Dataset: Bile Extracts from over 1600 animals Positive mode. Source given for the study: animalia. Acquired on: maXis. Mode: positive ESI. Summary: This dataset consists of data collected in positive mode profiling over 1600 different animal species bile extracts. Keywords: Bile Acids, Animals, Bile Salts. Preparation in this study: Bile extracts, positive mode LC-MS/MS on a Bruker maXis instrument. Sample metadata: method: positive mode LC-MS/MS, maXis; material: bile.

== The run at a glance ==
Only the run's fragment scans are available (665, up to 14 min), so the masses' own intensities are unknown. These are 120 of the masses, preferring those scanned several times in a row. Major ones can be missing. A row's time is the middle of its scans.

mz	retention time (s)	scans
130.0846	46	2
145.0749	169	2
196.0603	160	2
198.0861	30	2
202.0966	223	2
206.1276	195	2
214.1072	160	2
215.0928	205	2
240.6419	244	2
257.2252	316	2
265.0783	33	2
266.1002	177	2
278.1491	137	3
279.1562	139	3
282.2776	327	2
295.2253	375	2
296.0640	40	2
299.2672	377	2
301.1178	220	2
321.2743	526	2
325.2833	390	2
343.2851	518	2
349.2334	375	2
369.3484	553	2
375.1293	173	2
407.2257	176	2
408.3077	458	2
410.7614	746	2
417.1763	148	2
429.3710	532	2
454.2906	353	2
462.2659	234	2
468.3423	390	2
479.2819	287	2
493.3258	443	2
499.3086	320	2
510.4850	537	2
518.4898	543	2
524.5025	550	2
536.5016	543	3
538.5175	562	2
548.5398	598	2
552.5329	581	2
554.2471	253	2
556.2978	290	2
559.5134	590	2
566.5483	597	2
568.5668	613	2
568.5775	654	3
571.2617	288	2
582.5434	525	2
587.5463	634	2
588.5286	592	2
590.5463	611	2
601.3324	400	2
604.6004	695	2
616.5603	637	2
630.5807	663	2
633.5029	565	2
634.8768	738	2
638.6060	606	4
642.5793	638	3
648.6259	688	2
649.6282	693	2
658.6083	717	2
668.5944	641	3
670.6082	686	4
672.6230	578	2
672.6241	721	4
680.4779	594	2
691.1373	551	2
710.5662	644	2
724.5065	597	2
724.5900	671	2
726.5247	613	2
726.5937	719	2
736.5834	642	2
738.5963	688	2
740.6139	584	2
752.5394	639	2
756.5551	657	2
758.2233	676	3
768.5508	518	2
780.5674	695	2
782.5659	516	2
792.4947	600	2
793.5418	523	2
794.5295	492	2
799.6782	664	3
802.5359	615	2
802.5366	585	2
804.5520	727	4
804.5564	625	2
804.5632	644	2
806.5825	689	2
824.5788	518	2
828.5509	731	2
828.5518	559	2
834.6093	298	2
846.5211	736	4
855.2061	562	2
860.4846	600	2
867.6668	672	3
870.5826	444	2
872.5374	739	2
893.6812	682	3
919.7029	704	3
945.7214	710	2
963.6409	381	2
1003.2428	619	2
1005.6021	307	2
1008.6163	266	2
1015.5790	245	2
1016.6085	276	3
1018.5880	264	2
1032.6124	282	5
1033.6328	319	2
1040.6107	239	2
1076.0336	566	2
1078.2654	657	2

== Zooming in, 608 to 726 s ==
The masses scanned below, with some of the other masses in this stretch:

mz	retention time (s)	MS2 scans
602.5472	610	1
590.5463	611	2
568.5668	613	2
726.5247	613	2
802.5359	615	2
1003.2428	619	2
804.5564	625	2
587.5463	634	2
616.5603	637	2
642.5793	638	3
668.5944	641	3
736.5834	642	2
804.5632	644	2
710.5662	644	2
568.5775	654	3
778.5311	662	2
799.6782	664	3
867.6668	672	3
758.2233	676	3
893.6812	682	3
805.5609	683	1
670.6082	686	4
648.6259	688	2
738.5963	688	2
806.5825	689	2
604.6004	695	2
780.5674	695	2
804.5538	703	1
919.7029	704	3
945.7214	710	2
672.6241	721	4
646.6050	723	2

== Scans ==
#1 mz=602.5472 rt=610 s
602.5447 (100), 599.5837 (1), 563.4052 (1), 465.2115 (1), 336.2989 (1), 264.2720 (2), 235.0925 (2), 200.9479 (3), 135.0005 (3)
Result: The ion is C37H73NNaO3+. This ion alone may not settle the call.

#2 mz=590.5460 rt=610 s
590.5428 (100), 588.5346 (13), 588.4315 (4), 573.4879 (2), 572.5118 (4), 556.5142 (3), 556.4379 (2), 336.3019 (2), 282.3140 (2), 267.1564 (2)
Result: The ion is C36H73NNaO3+. This ion alone may not settle the call.

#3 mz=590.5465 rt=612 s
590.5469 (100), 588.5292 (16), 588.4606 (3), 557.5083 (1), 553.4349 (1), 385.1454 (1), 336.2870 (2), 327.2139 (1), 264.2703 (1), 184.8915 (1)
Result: Reads as inorganic or metal-containing ion. A better scan would help confirm this.

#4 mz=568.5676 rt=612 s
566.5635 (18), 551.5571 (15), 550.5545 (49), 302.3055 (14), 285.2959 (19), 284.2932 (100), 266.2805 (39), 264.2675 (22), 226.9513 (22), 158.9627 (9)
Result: Probably Cer 36:0;O2, C36H73NO3, as [M+H]+.
Annotated peaks:
  264.2675 C18H34N+
  266.2805 C18H36N+
  284.2932 C18H38NO+
  302.3055 C18H40NO2+
  550.5545 C36H72NO2+

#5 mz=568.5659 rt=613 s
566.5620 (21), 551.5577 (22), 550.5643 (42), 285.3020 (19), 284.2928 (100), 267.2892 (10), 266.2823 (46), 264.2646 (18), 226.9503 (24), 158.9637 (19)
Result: Probably Cer 36:0;O2, C36H73NO3, as [M+H]+.
Annotated peaks:
  264.2646 C18H34N+
  266.2823 C18H36N+
  284.2928 C18H38NO+

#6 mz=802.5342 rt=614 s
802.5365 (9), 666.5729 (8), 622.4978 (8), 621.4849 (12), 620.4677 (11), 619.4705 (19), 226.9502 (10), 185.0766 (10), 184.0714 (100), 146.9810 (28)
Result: Best ion formula, uncertain: C46H77NO8P+. Likely class: Glycerophospholipids.
Annotated peaks:
  184.0714 C5H15NO4P+
  802.5365 C46H77NO8P+ (precursor)

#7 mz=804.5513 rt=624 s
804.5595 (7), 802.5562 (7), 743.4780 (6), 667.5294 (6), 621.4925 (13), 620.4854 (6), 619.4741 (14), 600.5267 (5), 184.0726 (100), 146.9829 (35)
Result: C46H79NO8P+; most likely C46H78NO8P as [M+H]+. No structure assigned. Likely class: Glycerophospholipids.
Annotated peaks:
  146.9829 C4H4O4P+
  184.0726 C5H15NO4P+

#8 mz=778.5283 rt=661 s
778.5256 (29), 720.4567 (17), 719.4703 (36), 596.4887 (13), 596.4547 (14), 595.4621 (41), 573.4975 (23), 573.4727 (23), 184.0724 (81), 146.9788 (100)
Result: Best ion formula, uncertain: C44H77NO8P+. A better scan would help confirm this.
Annotated peaks:
  184.0724 C5H15NO4P+
  720.4567 C40H67NO8P+
  778.5256 C44H77NO8P+ (precursor)

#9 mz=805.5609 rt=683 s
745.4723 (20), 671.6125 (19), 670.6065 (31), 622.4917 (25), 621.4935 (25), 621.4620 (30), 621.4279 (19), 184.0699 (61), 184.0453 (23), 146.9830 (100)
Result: Best ion formula, uncertain: C46H79NO8P+. The selected precursor is its M+1 isotope peak.

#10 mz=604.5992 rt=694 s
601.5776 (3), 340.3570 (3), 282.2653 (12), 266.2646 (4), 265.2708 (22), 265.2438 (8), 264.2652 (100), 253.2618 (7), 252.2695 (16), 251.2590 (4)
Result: Lipid: Cer 18:1;O2/22:0 (C40H79NO3, [M+H-H2O]+). Double-bond positions are not determined.
Annotated peaks:
  264.2652 C18H34N+

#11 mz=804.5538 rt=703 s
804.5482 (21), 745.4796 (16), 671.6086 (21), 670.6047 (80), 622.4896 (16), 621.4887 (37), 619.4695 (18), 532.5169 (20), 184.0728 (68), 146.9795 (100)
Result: Best ion formula, uncertain: C46H79NO8P+.

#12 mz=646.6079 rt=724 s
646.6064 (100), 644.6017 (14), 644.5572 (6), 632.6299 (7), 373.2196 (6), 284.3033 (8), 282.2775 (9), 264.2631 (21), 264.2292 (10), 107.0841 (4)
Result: Best ion formula, uncertain: C42H80NO3+.

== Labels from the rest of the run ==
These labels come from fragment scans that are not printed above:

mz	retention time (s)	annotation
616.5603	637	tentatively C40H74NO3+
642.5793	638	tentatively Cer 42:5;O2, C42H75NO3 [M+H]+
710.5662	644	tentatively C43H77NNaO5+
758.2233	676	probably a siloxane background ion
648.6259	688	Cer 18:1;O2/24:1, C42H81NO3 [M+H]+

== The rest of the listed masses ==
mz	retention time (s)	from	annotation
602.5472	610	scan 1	probably C37H73NNaO3+
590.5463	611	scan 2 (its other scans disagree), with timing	probably [M+Na]+ of the molecule that gives 568.5668 (likely Cer 36:0;O2)
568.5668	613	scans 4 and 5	likely Cer 36:0;O2, C36H73NO3 [M+H]+
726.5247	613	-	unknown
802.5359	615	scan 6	tentatively C46H77NO8P+
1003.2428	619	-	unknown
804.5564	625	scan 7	probably C46H78NO8P [M+H]+
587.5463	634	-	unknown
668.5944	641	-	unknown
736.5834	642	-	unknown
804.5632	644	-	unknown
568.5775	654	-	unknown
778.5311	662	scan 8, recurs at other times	tentatively C44H77NO8P+ (perhaps background, or a peak's tail)
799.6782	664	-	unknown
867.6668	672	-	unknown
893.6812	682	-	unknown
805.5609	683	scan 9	perhaps an isotope peak of C46H79NO8P+
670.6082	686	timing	probably [M+Na]+ of the molecule that gives 648.6259 (Cer 18:1;O2/24:1)
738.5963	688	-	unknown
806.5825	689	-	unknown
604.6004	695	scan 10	Cer 18:1;O2/22:0, C40H79NO3 [M+H-H2O]+
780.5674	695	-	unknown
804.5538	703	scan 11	tentatively C46H79NO8P+
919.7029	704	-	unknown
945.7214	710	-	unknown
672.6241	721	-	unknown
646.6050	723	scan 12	tentatively C42H80NO3+

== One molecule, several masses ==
- At 613 s, 2 masses probably come from one molecule, likely Cer 36:0;O2 (C36H73NO3): 568.5668 [M+H]+ and 590.5463 [M+Na]+.
- At 688 s, 2 masses probably come from one molecule, Cer 18:1;O2/24:1 (C42H81NO3): 648.6259 [M+H]+ and 670.6082 [M+Na]+.